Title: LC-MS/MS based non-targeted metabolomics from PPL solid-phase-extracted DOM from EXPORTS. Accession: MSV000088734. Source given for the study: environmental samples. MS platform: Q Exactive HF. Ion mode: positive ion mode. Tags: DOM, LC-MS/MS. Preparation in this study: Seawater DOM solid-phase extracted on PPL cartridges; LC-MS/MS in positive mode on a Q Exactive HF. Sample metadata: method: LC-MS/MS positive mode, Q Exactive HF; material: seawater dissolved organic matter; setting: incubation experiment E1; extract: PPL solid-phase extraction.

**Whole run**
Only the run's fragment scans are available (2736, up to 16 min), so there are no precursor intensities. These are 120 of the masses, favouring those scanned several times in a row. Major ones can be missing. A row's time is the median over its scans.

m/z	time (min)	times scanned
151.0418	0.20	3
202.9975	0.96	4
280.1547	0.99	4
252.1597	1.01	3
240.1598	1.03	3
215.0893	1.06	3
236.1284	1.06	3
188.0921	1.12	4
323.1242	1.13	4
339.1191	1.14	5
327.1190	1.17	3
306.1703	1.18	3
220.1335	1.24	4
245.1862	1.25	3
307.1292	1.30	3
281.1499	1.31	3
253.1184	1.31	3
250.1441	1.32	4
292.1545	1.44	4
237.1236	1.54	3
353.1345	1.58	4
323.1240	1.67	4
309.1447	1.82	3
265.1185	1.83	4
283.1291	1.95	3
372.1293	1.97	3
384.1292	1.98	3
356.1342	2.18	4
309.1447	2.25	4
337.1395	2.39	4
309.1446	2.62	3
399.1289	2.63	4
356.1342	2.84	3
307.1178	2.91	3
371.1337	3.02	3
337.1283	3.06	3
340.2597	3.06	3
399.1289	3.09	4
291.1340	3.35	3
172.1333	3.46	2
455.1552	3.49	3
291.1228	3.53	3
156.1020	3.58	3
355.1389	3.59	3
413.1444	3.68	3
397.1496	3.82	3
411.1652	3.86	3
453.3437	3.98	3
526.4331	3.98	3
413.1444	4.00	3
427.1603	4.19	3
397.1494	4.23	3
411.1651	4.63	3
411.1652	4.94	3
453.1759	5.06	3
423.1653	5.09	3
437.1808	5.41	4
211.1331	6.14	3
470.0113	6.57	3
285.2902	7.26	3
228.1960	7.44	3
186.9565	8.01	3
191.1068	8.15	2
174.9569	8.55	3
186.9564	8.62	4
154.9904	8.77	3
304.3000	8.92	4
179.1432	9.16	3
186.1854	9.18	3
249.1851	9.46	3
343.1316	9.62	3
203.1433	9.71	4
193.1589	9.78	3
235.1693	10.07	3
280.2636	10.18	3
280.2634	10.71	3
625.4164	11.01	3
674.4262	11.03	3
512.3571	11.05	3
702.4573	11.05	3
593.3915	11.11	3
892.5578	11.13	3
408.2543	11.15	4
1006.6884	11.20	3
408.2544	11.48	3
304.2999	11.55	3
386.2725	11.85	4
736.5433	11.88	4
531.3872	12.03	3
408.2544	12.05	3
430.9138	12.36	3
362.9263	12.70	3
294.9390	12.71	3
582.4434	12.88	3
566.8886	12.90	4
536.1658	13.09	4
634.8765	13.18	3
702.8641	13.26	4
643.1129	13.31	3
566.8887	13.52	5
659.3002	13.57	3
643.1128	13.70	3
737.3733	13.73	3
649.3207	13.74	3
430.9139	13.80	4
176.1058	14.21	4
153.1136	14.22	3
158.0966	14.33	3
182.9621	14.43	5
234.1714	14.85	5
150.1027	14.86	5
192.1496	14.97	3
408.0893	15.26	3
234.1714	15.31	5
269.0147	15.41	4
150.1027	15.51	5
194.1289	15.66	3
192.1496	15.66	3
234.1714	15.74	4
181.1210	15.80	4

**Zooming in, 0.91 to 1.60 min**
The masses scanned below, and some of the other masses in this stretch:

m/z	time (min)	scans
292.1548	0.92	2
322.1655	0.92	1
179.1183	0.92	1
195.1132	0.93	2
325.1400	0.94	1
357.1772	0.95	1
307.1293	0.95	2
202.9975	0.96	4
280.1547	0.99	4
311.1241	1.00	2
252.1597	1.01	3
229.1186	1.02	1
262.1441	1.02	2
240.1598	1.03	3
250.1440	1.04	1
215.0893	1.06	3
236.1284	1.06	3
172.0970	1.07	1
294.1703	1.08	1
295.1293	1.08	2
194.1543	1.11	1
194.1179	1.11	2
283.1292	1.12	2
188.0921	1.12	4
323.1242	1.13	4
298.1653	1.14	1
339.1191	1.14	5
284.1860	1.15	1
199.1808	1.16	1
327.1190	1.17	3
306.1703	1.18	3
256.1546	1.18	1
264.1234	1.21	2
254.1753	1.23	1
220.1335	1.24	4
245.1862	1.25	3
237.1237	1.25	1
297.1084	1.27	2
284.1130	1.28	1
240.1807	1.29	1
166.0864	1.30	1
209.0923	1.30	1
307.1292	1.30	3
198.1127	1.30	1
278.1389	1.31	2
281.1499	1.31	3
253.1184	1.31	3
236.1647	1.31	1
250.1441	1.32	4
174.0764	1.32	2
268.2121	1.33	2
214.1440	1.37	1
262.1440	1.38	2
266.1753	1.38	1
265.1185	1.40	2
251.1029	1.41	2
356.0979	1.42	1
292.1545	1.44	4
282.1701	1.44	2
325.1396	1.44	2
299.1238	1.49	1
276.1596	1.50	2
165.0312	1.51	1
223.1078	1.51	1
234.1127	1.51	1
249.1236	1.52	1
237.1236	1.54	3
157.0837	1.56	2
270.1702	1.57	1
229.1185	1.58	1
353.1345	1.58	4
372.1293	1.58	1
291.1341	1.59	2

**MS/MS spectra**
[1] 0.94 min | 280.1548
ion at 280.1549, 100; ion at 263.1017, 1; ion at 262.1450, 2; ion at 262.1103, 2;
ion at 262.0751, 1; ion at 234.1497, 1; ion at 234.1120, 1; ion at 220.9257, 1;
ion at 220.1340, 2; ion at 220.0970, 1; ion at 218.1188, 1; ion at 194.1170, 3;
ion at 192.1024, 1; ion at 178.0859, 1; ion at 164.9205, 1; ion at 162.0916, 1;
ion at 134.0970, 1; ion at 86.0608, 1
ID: Best ion formula, uncertain: C15H22NO4+.
Peak formulas, by exact mass:
m/z 86.0608 C4H8NO+ loss of C11H14O3
m/z 134.0970 C9H12N+ loss of C6H10O4
m/z 162.0916 C10H12NO+ loss of C5H10O3
m/z 178.0859 C10H12NO2+ loss of C5H10O2
m/z 192.1024 C11H14NO2+ loss of C4H8O2
m/z 218.1188 C13H16NO2+ loss of C2H6O2
m/z 220.0970 C12H14NO3+ loss of C3H8O
m/z 220.1340 C13H18NO2+ loss of C2H4O2
m/z 234.1497 C14H20NO2+ loss of CH2O2
m/z 262.1450 C15H20NO3+ loss of H2O
m/z 280.1549 C15H22NO4+ (precursor)

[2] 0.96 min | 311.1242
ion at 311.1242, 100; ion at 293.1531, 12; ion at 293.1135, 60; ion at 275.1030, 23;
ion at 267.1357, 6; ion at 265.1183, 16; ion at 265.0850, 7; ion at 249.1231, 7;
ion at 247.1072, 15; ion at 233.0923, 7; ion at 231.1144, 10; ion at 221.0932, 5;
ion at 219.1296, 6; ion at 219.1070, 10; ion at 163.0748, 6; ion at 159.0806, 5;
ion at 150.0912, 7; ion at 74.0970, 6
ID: Likely formula C14H18N2O6 ([M+H]+, ion C14H19N2O6+). Class: Carboxylic acids and derivatives.
Peak formulas, by exact mass:
m/z 74.0970 C4H12N+
m/z 150.0912 C9H12NO+ loss of C5H7NO5
m/z 159.0806 C11H11O+ loss of C3H8N2O5
m/z 221.0932 C11H13N2O3+ loss of C3H6O3
m/z 231.1144 C13H15N2O2+ loss of CH4O4
m/z 233.0923 C12H13N2O3+ loss of C2H6O3
m/z 265.1183 C13H17N2O4+ loss of CH2O2
m/z 267.1357 C13H19N2O4+ loss of CO2
m/z 275.1030 C14H15N2O4+ loss of 2 H2O
m/z 293.1135 C14H17N2O5+ loss of H2O
m/z 311.1242 C14H19N2O6+ (precursor)

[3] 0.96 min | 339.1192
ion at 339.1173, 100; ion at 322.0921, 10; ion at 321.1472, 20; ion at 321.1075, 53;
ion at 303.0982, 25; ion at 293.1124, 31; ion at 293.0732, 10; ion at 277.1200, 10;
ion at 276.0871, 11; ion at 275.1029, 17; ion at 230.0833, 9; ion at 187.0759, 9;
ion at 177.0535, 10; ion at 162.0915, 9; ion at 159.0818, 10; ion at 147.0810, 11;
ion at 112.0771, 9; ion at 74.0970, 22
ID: Best ion formula, uncertain: C15H19N2O7+. A better scan would help confirm this.
Peak formulas, by exact mass:
m/z 74.0970 C4H12N+
m/z 147.0810 C10H11O+ loss of C5H8N2O6
m/z 159.0818 C11H11O+ loss of C4H8N2O6
m/z 162.0915 C10H12NO+ loss of C5H7NO6
m/z 187.0759 C12H11O2+ loss of C3H8N2O5
m/z 275.1029 C14H15N2O4+ loss of CH2O2 + H2O
m/z 276.0871 C14H14NO5+ loss of CH5NO2
m/z 277.1200 C14H17N2O4+ loss of CH2O3
m/z 303.0982 C15H15N2O5+ loss of 2 H2O
m/z 322.0921 C15H16NO7+ loss of NH3
m/z 339.1173 C15H19N2O7+ (precursor)

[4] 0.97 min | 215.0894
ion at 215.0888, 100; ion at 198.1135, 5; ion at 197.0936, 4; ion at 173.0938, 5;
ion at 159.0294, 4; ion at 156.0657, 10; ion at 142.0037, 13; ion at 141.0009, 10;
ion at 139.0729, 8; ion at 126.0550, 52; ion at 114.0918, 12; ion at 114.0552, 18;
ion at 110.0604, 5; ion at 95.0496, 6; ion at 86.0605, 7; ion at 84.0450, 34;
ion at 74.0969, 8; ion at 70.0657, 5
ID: Low-mass fragments fit 156.0657 C7H10NO3+, 110.0604 C6H8NO+, 86.0605 C4H8NO+, 84.0450 C4H6NO+, 70.0657 C4H8N+. Commonly read as 84.0450 (glutamate or glutamine fragment), though other structures fit.

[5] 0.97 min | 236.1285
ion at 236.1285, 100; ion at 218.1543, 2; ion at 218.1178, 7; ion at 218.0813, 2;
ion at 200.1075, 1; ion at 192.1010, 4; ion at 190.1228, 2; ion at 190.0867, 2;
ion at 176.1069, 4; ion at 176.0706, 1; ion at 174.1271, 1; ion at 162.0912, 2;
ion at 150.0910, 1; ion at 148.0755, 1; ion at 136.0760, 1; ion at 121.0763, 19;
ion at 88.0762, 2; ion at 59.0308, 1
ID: Best ion formula, uncertain: C13H18NO3+.

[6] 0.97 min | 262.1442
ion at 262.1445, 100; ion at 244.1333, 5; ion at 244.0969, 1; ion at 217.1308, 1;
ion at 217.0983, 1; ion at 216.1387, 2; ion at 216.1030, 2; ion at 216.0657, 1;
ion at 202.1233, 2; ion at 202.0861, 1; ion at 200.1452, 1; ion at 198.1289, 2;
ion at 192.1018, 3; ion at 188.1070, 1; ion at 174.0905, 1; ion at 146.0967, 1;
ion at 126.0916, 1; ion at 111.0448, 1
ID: Composition C15H20NO3+; not identified further.
Peak formulas, by exact mass:
m/z 111.0448 C6H7O2+ loss of C9H13NO
m/z 126.0916 C7H12NO+ loss of C8H8O2
m/z 146.0967 C10H12N+ loss of C5H8O3
m/z 188.1070 C12H14NO+ loss of C3H6O2
m/z 192.1018 C11H14NO2+ loss of C4H6O
m/z 198.1289 C14H16N+ loss of CH2O2 + H2O
m/z 202.0861 C12H12NO2+ loss of C3H8O
m/z 202.1233 C13H16NO+ loss of C2H4O2
m/z 216.1030 C13H14NO2+ loss of C2H6O
m/z 216.1387 C14H18NO+ loss of CH2O2
m/z 244.1333 C15H18NO2+ loss of H2O
m/z 262.1445 C15H20NO3+ (precursor)
Structure candidates for C15H19NO3 [M+H]+, most likely first:
O=C1C=C2C(CCN3C(=O)CC4CCCCC243)CO1 (0.14)
CC1=C2C3OC(=O)C(C)C3CCC2(C)C=CC1=NO (0.06)
CC1=C2CC34OC3(C)CC3NC34C(C)CC2OC1=O (0.04)
O=C1C=C2CCN3C(=O)CC4CCCCC43C2CO1 (0.04)
not listed (0.72)

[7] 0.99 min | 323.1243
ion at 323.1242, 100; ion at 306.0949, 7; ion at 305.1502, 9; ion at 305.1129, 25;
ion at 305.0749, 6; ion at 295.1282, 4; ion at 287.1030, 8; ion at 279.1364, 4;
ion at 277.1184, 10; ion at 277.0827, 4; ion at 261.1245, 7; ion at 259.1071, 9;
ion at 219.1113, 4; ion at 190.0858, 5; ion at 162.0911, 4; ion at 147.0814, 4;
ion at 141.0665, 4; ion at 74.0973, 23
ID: Composition C15H19N2O6+; not identified further.

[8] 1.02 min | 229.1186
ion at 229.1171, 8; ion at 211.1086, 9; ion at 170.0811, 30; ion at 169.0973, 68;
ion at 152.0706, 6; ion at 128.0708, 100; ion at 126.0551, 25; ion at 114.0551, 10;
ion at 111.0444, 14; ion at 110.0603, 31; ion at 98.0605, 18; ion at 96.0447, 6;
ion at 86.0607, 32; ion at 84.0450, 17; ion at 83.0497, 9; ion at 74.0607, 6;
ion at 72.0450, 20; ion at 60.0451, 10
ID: Composition C10H17N2O4+; not identified further.
Peak formulas, by exact mass:
m/z 60.0451 C2H6NO+ loss of C8H11NO3
m/z 72.0450 C3H6NO+ loss of C7H11NO3
m/z 74.0607 C3H8NO+ loss of C7H9NO3
m/z 83.0497 C5H7O+ loss of C5H10N2O3
m/z 84.0450 C4H6NO+ loss of C6H11NO3
m/z 86.0607 C4H8NO+ loss of C6H9NO3
m/z 96.0447 C5H6NO+ loss of C5H11NO3
m/z 98.0605 C5H8NO+ loss of C5H9NO3
m/z 110.0603 C6H8NO+ loss of C4H9NO3
m/z 111.0444 C6H7O2+ loss of C4H10N2O2
m/z 114.0551 C5H8NO2+ loss of C5H9NO2
m/z 126.0551 C6H8NO2+ loss of C4H9NO2
m/z 128.0708 C6H10NO2+ loss of C4H7NO2
m/z 152.0706 C8H10NO2+ loss of C2H7NO2
m/z 169.0973 C8H13N2O2+ loss of C2H4O2
m/z 170.0811 C8H12NO3+ loss of C2H5NO
m/z 211.1086 C10H15N2O3+ loss of H2O
m/z 229.1171 C10H17N2O4+ (precursor)
Structure candidates for C10H18N2O5 [M+H-H2O]+, most likely first:
CC(=O)NC1C(O)OC(C)C(O)C1NC(C)=O (0.07)
2,4-diacetamido-2,4,6-trideoxy-altrose, CC(=O)NC1C(C)OC(O)C(NC(C)=O)C1O (0.05)
not listed (0.88)

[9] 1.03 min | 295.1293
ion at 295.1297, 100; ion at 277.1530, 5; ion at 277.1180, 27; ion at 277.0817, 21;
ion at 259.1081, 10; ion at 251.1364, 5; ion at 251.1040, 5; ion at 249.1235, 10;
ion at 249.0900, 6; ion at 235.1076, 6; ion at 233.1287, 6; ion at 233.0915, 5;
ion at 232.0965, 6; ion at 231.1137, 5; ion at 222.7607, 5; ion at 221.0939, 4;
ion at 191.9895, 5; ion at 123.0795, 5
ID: Composition C14H19N2O5+; not identified further.

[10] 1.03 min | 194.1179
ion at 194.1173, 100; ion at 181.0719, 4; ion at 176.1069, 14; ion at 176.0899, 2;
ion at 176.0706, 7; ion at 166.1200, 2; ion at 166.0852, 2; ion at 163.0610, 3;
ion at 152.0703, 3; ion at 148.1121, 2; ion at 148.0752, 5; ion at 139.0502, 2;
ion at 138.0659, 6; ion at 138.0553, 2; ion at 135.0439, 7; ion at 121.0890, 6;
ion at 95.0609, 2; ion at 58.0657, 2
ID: Composition C11H16NO2+; not identified further.
Peak formulas, by exact mass:
m/z 58.0657 C3H8N+ loss of C8H8O2
m/z 121.0890 C8H11N+•
m/z 135.0439 C8H7O2+ loss of C3H9N
m/z 138.0553 C7H8NO2+ loss of C4H8
m/z 148.0752 C9H10NO+ loss of C2H6O
m/z 148.1121 C10H14N+ loss of CH2O2
m/z 152.0703 C8H10NO2+ loss of C3H6
m/z 176.1069 C11H14NO+ loss of H2O
m/z 194.1173 C11H16NO2+ (precursor)

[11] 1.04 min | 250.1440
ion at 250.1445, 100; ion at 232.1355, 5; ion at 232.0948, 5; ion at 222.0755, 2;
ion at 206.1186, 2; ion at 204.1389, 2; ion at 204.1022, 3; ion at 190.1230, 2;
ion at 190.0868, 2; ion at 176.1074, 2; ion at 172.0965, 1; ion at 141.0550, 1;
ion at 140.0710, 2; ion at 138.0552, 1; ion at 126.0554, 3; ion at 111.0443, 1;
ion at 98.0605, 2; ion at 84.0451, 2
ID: Composition C14H20NO3+; not identified further.
Peak formulas, by exact mass:
m/z 84.0451 C4H6NO+ loss of C10H14O2
m/z 98.0605 C5H8NO+ loss of C9H12O2
m/z 111.0443 C6H7O2+ loss of C8H13NO
m/z 126.0554 C6H8NO2+ loss of C8H12O
m/z 138.0552 C7H8NO2+ loss of C7H12O
m/z 140.0710 C7H10NO2+ loss of C7H10O
m/z 141.0550 C7H9O3+ loss of C7H11N
m/z 172.0965 C8H14NO3+ loss of C6H6
m/z 176.1074 C11H14NO+ loss of C3H6O2
m/z 190.0868 C11H12NO2+ loss of C3H8O
m/z 190.1230 C12H16NO+ loss of C2H4O2
m/z 204.1022 C12H14NO2+ loss of C2H6O
m/z 204.1389 C13H18NO+ loss of CH2O2
m/z 206.1186 C12H16NO2+ loss of C2H4O
m/z 250.1445 C14H20NO3+ (precursor)

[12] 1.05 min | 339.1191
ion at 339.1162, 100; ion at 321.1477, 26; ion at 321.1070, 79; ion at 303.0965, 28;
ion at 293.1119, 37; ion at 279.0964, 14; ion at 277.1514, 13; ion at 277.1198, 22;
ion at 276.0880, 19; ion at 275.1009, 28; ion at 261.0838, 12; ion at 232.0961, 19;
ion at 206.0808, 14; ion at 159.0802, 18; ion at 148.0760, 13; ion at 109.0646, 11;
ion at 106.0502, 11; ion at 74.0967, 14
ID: Low-mass fragments fit 106.0502 C3H8NO3+, 74.0967 C4H12N+.

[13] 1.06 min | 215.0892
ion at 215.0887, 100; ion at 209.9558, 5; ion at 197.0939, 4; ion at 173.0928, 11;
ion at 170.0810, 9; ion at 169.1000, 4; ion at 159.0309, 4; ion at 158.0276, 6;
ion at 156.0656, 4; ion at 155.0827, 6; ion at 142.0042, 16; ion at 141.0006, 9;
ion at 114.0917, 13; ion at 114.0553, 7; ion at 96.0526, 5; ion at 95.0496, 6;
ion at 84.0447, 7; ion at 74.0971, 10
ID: Best ion formula, uncertain: C8H16NaO5+. The call may need more than this one scan.

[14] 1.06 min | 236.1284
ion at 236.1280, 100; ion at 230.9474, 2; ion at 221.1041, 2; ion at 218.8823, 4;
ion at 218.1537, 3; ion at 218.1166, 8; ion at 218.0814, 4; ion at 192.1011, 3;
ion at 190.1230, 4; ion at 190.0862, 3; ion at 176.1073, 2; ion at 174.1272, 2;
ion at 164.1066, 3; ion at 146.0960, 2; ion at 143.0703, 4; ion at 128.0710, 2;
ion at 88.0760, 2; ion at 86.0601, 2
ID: Best ion formula, uncertain: C13H18NO3+.

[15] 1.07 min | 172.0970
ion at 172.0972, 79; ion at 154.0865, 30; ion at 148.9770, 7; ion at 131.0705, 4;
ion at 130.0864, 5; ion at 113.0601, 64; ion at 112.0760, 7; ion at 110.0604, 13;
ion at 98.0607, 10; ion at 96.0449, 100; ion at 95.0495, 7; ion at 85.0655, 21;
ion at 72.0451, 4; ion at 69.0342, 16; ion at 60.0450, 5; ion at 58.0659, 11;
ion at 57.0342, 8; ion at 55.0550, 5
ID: Composition C8H14NO3+; not identified further.
Peak formulas, by exact mass:
m/z 55.0550 C4H7+ loss of C4H7NO3
m/z 57.0342 C3H5O+ loss of C5H9NO2
m/z 58.0659 C3H8N+ loss of C5H6O3
m/z 60.0450 C2H6NO+ loss of C6H8O2
m/z 69.0342 C4H5O+ loss of C4H9NO2
m/z 72.0451 C3H6NO+ loss of C5H8O2
m/z 85.0655 C5H9O+ loss of C3H5NO2
m/z 95.0495 C6H7O+ loss of C2H7NO2
m/z 96.0449 C5H6NO+ loss of C3H8O2
m/z 98.0607 C5H8NO+ loss of C3H6O2
m/z 110.0604 C6H8NO+ loss of C2H6O2
m/z 112.0760 C6H10NO+ loss of C2H4O2
m/z 113.0601 C6H9O2+ loss of C2H5NO
m/z 130.0864 C6H12NO2+ loss of C2H2O
m/z 131.0705 C6H11O3+ loss of C2H3N
m/z 154.0865 C8H12NO2+ loss of H2O
m/z 172.0972 C8H14NO3+ (precursor)

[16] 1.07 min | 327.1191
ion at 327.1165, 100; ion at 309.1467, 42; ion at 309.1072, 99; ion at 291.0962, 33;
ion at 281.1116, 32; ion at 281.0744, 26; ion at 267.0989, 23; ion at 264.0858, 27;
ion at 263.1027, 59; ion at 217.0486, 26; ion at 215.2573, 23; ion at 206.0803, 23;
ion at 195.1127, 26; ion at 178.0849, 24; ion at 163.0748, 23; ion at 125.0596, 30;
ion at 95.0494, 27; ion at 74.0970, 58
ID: Composition C14H19N2O7+; not identified further. A better scan would help confirm this.

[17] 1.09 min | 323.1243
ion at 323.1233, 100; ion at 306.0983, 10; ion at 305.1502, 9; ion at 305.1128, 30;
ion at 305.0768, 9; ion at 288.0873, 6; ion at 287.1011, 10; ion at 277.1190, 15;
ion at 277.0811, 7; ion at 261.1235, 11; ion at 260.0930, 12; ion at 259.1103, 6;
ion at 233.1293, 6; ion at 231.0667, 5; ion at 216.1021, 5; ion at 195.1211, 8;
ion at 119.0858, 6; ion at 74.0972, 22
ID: Composition C15H19N2O6+; not identified further.
Peak formulas, by exact mass:
m/z 74.0972 C4H12N+
m/z 119.0858 C9H11+
m/z 216.1021 C13H14NO2+ loss of C2H5NO4
m/z 231.0667 C13H11O4+ loss of C2H8N2O2
m/z 233.1293 C13H17N2O2+ loss of C2H2O4
m/z 260.0930 C14H14NO4+ loss of CH5NO2
m/z 261.1235 C14H17N2O3+ loss of CH2O3
m/z 277.1190 C14H17N2O4+ loss of CH2O2
m/z 288.0873 C15H14NO5+ loss of H2O + NH3
m/z 306.0983 C15H16NO6+ loss of NH3
m/z 323.1233 C15H19N2O6+ (precursor)

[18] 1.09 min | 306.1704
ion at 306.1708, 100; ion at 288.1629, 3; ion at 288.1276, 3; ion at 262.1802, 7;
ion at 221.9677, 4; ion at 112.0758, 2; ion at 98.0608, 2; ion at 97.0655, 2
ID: Best ion formula, uncertain: C17H24NO4+.
Peak formulas, by exact mass:
m/z 97.0655 C6H9O+
m/z 98.0608 C5H8NO+
m/z 112.0758 C6H10NO+ loss of C11H14O3
m/z 262.1802 C16H24NO2+ loss of CO2
m/z 306.1708 C17H24NO4+ (precursor)
Structure candidates for C17H23NO4 [M+H]+, most likely first:
benzyl 4-(2-ethoxy-2-oxoethyl)piperidine-1-carboxylate, CCOC(=O)CC1CCN(C(=O)OCc2ccccc2)CC1 (0.14)
not listed (0.86)

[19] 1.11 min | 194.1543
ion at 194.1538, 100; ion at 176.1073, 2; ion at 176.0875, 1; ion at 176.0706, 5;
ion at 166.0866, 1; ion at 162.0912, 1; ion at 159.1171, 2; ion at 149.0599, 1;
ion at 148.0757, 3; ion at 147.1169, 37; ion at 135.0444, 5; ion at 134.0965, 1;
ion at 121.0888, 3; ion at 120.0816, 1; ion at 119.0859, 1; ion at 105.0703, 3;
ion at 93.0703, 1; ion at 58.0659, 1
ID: Composition C12H20NO+; not identified further.
Peak formulas, by exact mass:
m/z 105.0703 C8H9+ loss of C4H11NO
m/z 147.1169 C11H15+ loss of CH5NO
m/z 159.1171 C12H15+ loss of H2O + NH3
m/z 194.1538 C12H20NO+ (precursor)

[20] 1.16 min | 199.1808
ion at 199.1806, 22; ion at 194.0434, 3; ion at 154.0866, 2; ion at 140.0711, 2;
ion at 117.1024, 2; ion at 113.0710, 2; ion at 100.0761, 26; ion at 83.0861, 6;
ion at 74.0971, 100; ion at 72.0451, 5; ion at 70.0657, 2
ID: Likely formula C11H22N2O ([M+H]+, ion C11H23N2O+). Class: Organic carbonic acids and derivatives.
Peak formulas, by exact mass:
m/z 72.0451 C3H6NO+ loss of C8H17N
m/z 74.0971 C4H12N+ loss of C7H11NO
m/z 83.0861 C6H11+ loss of C5H12N2O
m/z 100.0761 C5H10NO+ loss of C6H13N
m/z 199.1806 C11H23N2O+ (precursor)
Structure candidates for C11H22N2O [M+H]+, most likely first:
3-cyclohexyl-1,1-diethylurea, CCN(CC)C(=O)NC1CCCCC1 (0.20)
not listed (0.80)

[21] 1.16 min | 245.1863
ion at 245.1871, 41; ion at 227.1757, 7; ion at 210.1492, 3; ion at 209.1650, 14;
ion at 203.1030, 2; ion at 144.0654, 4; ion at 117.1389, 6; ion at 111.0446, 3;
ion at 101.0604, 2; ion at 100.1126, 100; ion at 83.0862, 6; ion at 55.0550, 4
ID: Likely formula C12H24N2O3 ([M+H]+, ion C12H25N2O3+).
Peak formulas, by exact mass:
m/z 83.0862 C6H11+ loss of C6H14N2O3
m/z 100.1126 C6H14N+ loss of C6H11NO3
m/z 117.1389 C6H17N2+ loss of C6H8O3
m/z 209.1650 C12H21N2O+ loss of 2 H2O
m/z 227.1757 C12H23N2O2+ loss of H2O
m/z 245.1871 C12H25N2O3+ (precursor)
Structure candidates for C12H24N2O3 [M+H]+, most likely first:
6-(6-aminohexylamino)-6-oxohexanoic acid, NCCCCCCNC(=O)CCCCC(=O)O (in silico) (0.22)
not listed (0.78)

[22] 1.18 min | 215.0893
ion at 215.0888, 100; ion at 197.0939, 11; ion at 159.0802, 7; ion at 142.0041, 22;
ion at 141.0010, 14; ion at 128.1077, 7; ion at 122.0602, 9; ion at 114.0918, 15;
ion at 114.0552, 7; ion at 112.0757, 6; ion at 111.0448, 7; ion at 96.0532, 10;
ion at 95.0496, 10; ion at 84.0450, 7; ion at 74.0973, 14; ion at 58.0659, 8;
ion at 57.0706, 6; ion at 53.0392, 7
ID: Low-mass fragments fit 122.0602 C7H8NO+, 112.0757 C6H10NO+, 84.0450 C4H6NO+, 57.0706 C4H9+, 53.0392 C4H5+. Commonly read as 84.0450 (glutamate or glutamine fragment), though other structures fit.

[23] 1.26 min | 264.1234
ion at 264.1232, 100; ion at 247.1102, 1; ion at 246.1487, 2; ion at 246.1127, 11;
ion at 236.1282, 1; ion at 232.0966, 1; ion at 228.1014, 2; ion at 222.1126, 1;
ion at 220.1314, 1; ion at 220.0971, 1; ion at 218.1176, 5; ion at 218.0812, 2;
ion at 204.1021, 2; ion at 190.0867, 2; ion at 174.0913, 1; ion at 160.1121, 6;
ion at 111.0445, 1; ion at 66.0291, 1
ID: Likely formula C14H17NO4 ([M+H]+, ion C14H18NO4+).
Peak formulas, by exact mass:
m/z 111.0445 C6H7O2+ loss of C8H11NO2
m/z 160.1121 C11H14N+ loss of C3H4O4
m/z 174.0913 C11H12NO+ loss of C3H6O3
m/z 190.0867 C11H12NO2+ loss of C3H6O2
m/z 204.1021 C12H14NO2+ loss of C2H4O2
m/z 218.0812 C12H12NO3+ loss of C2H6O
m/z 218.1176 C13H16NO2+ loss of CH2O2
m/z 220.0971 C12H14NO3+ loss of C2H4O
m/z 222.1126 C12H16NO3+ loss of C2H2O
m/z 232.0966 C13H14NO3+ loss of CH4O
m/z 236.1282 C13H18NO3+ loss of CO
m/z 246.1127 C14H16NO3+ loss of H2O
m/z 264.1232 C14H18NO4+ (precursor)

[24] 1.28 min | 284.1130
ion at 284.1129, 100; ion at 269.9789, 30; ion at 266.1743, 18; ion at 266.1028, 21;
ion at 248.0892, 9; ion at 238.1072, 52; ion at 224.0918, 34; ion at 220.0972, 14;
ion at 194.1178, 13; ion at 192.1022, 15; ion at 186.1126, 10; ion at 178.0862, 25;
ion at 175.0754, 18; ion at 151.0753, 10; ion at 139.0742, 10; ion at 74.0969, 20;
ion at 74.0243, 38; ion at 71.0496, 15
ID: Likely formula C13H17NO6 ([M+H]+, ion C13H18NO6+). Class: Carboxylic acids and derivatives.
Peak formulas, by exact mass:
m/z 71.0496 C4H7O+
m/z 74.0243 C2H4NO2+
m/z 74.0969 C4H12N+
m/z 151.0753 C9H11O2+ loss of C4H7NO4
m/z 175.0754 C11H11O2+ loss of C2H7NO4
m/z 178.0862 C10H12NO2+ loss of C3H6O4
m/z 186.1126 C9H16NO3+ loss of C4H2O3
m/z 192.1022 C11H14NO2+ loss of C2H4O4
m/z 194.1178 C11H16NO2+ loss of C2H2O4
m/z 220.0972 C12H14NO3+ loss of CH2O2 + H2O
m/z 224.0918 C11H14NO4+ loss of C2H4O2
m/z 238.1072 C12H16NO4+ loss of CH2O2
m/z 266.1028 C13H16NO5+ loss of H2O
m/z 284.1129 C13H18NO6+ (precursor)
Structure candidates for C13H17NO6 [M+H]+, most likely first:
CC1(C)CC(=O)C(C=NC(CC(=O)O)C(=O)O)C(=O)C1 (0.10)
CC(=CC=CC(=O)O)C1CNC(C(=O)O)C1CC(=O)O (in silico) (0.09)
not listed (0.81)

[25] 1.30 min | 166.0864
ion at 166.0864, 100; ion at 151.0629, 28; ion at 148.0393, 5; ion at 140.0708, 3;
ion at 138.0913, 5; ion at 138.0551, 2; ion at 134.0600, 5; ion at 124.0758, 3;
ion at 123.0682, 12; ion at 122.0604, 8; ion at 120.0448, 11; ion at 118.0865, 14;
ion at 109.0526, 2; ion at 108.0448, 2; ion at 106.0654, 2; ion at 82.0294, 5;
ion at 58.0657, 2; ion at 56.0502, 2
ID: Composition C9H12NO2+; not identified further.
Peak formulas, by exact mass:
m/z 56.0502 C3H6N+ loss of C6H6O2
m/z 58.0657 C3H8N+ loss of C6H4O2
m/z 82.0294 C4H4NO+ loss of C5H8O
m/z 106.0654 C7H8N+ loss of C2H4O2
m/z 108.0448 C6H6NO+ loss of C3H6O
m/z 120.0448 C7H6NO+ loss of C2H6O
m/z 122.0604 C7H8NO+ loss of C2H4O
m/z 123.0682 C7H9NO+•
m/z 124.0758 C7H10NO+ loss of C2H2O
m/z 134.0600 C8H8NO+ loss of CH4O
m/z 138.0551 C7H8NO2+ loss of C2H4
m/z 138.0913 C8H12NO+ loss of CO
m/z 140.0708 C7H10NO2+ loss of C2H2
m/z 151.0629 C8H9NO2+•
m/z 166.0864 C9H12NO2+ (precursor)

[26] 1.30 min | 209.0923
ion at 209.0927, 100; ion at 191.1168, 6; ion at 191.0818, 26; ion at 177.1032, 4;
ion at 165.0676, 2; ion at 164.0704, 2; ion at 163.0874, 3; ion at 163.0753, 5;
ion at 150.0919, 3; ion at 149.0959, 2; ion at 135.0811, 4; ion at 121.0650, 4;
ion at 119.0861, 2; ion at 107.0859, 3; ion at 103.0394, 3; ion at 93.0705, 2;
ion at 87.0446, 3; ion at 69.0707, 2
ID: Composition C10H13N2O3+; not identified further.
Peak formulas, by exact mass:
m/z 69.0707 C5H9+ loss of C5H4N2O3
m/z 87.0446 C4H7O2+ loss of C6H6N2O
m/z 93.0705 C7H9+ loss of C3H4N2O3
m/z 103.0394 C4H7O3+ loss of C6H6N2
m/z 107.0859 C8H11+ loss of C2H2N2O3
m/z 119.0861 C9H11+ loss of CH2N2O3
m/z 121.0650 C8H9O+ loss of C2H4N2O2
m/z 135.0811 C9H11O+ loss of CH2N2O2
m/z 150.0919 C9H12NO+ loss of CHNO2
m/z 163.0874 C9H11N2O+ loss of CH2O2
m/z 164.0704 C9H10NO2+ loss of CH3NO
m/z 191.0818 C10H11N2O2+ loss of H2O
m/z 209.0927 C10H13N2O3+ (precursor)
Structure candidates for C10H12N2O3 [M+H]+, most likely first:
Allobarbital, C=CCC1(CC=C)C(=O)NC(=O)NC1=O (0.36)
not listed (0.64)

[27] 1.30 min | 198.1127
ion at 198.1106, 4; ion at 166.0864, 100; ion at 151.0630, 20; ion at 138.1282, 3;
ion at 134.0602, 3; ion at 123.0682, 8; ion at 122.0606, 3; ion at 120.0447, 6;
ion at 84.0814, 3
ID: Likely formula C10H15NO3 ([M+H]+, ion C10H16NO3+).
Peak formulas, by exact mass:
m/z 120.0447 C7H6NO+
m/z 151.0630 C8H9NO2+•
m/z 166.0864 C9H12NO2+ loss of CH4O

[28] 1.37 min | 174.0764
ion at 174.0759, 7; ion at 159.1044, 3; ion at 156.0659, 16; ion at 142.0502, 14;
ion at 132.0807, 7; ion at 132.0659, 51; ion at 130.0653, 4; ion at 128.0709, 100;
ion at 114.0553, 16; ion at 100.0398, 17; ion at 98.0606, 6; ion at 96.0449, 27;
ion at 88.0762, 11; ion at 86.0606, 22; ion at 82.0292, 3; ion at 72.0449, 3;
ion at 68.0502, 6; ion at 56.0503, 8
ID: Likely formula C7H11NO4 ([M+H]+, ion C7H12NO4+).
Peak formulas, by exact mass:
m/z 56.0503 C3H6N+ loss of C4H6O4
m/z 68.0502 C4H6N+ loss of C3H6O4
m/z 86.0606 C4H8NO+ loss of C3H4O3
m/z 88.0762 C4H10NO+ loss of C3H2O3
m/z 96.0449 C5H6NO+ loss of C2H6O3
m/z 98.0606 C5H8NO+ loss of C2H4O3
m/z 100.0398 C4H6NO2+ loss of C3H6O2
m/z 114.0553 C5H8NO2+ loss of C2H4O2
m/z 128.0709 C6H10NO2+ loss of CH2O2
m/z 132.0659 C5H10NO3+ loss of C2H2O
m/z 142.0502 C6H8NO3+ loss of CH4O
m/z 156.0659 C7H10NO3+ loss of H2O
m/z 174.0759 C7H12NO4+ (precursor)

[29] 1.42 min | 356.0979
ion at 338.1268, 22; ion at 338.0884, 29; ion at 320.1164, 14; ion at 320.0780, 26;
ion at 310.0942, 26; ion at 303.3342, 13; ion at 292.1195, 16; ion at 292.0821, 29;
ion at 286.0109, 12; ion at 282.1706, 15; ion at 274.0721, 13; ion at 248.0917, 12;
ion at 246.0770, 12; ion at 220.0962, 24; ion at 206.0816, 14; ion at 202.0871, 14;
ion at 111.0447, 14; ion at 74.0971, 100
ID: Likely formula C15H17NO9 ([M+H]+, ion C15H18NO9+).
Peak formulas, by exact mass:
m/z 74.0971 C4H12N+
m/z 111.0447 C6H7O2+
m/z 202.0871 C12H12NO2+ loss of C3H6O7
m/z 206.0816 C11H12NO3+ loss of C4H6O6
m/z 246.0770 C13H12NO4+ loss of C2H6O5
m/z 248.0917 C13H14NO4+ loss of C2H4O5
m/z 274.0721 C14H12NO5+
m/z 292.0821 C14H14NO6+ loss of CH2O2 + H2O
m/z 310.0942 C14H16NO7+ loss of CH2O2
m/z 320.0780 C15H14NO7+ loss of 2 H2O
m/z 338.0884 C15H16NO8+ loss of H2O

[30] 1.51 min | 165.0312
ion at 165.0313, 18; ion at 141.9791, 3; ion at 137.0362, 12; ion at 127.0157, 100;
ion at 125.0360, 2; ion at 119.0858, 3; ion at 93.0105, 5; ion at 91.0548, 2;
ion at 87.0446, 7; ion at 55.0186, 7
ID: Candidate ion formulas, none certain: C5H10O4P+ 0.71; C7H10KO2+ 0.10. The first would be C5H9O4P as [M+H]+. Assuming C5H10O4P+: assigned product ions: 137.0362 C4H10O3P+, 127.0157 C2H8O4P+, 55.0186 C3H3O+. Precursor loses CO to 137.0362.

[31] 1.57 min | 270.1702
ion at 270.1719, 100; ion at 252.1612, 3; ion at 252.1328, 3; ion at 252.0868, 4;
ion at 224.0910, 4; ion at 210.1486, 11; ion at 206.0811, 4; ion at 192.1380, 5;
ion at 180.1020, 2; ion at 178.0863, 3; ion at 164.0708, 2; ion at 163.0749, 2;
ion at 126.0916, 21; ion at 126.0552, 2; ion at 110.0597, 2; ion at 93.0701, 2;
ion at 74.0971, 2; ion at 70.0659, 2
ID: Composition C14H24NO4+; not identified further.
Peak formulas, by exact mass:
m/z 70.0659 C4H8N+
m/z 74.0971 C4H12N+ loss of C10H12O4
m/z 93.0701 C7H9+ loss of C7H15NO4
m/z 110.0597 C6H8NO+ loss of C8H16O3
m/z 126.0552 C6H8NO2+ loss of C8H16O2
m/z 126.0916 C7H12NO+ loss of C7H12O3
m/z 180.1020 C10H14NO2+ loss of C4H10O2
m/z 192.1380 C12H18NO+ loss of C2H6O3
m/z 210.1486 C12H20NO2+ loss of C2H4O2
m/z 252.1612 C14H22NO3+ loss of H2O
m/z 270.1719 C14H24NO4+ (precursor)

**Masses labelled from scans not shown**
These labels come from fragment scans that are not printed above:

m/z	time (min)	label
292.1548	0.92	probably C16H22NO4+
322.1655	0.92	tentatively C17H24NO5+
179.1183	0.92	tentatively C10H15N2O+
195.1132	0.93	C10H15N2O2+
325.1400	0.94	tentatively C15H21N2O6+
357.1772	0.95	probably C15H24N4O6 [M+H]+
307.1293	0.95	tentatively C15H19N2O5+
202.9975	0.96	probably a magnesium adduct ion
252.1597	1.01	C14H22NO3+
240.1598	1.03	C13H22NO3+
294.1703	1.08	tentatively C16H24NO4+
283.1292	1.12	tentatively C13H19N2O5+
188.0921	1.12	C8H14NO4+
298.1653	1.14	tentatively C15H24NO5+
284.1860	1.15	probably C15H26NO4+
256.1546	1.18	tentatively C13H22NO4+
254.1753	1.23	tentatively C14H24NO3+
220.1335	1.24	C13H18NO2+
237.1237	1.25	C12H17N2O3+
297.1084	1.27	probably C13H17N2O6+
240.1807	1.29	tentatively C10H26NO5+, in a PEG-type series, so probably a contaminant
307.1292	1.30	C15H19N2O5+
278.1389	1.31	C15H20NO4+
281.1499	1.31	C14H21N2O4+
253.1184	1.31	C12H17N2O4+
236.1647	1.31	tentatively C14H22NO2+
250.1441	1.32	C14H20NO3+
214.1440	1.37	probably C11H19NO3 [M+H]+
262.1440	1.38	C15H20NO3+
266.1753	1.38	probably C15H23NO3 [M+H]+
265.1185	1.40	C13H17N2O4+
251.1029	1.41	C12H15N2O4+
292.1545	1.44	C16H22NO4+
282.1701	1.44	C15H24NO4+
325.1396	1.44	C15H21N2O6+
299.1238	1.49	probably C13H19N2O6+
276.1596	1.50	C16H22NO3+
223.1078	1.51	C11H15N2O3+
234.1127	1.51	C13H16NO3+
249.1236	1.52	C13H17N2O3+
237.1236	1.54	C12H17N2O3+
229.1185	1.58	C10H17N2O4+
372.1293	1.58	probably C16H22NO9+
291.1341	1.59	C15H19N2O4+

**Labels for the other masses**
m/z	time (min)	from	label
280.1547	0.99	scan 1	tentatively C15H22NO4+
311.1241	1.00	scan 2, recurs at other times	probably C14H18N2O6 [M+H]+ (perhaps background, or a peak's tail)
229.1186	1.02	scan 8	C10H17N2O4+
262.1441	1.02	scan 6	C15H20NO3+
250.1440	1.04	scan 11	C14H20NO3+
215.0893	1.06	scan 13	tentatively C8H16NaO5+
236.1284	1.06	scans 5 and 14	tentatively C13H18NO3+
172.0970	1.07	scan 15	C8H14NO3+
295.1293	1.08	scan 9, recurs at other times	probably C14H19N2O5+ (perhaps background, or a peak's tail)
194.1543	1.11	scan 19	C12H20NO+
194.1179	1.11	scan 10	C11H16NO2+
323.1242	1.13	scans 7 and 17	probably C15H19N2O6+
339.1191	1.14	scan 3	tentatively C15H19N2O7+
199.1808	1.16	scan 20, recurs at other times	probably C11H22N2O [M+H]+ (perhaps background, or a peak's tail)
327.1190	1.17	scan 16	probably C14H19N2O7+
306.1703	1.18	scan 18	tentatively C17H24NO4+
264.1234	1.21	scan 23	probably C14H17NO4 [M+H]+
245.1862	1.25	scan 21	probably C12H24N2O3 [M+H]+
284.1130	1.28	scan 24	probably C13H17NO6 [M+H]+
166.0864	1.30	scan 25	C9H12NO2+
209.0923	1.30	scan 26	C10H13N2O3+
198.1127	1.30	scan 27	probably C10H15NO3 [M+H]+
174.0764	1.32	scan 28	probably C7H11NO4 [M+H]+
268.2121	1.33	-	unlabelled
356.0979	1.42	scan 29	probably C15H17NO9 [M+H]+
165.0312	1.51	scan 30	unlabelled
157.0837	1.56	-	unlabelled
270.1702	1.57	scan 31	C14H24NO4+
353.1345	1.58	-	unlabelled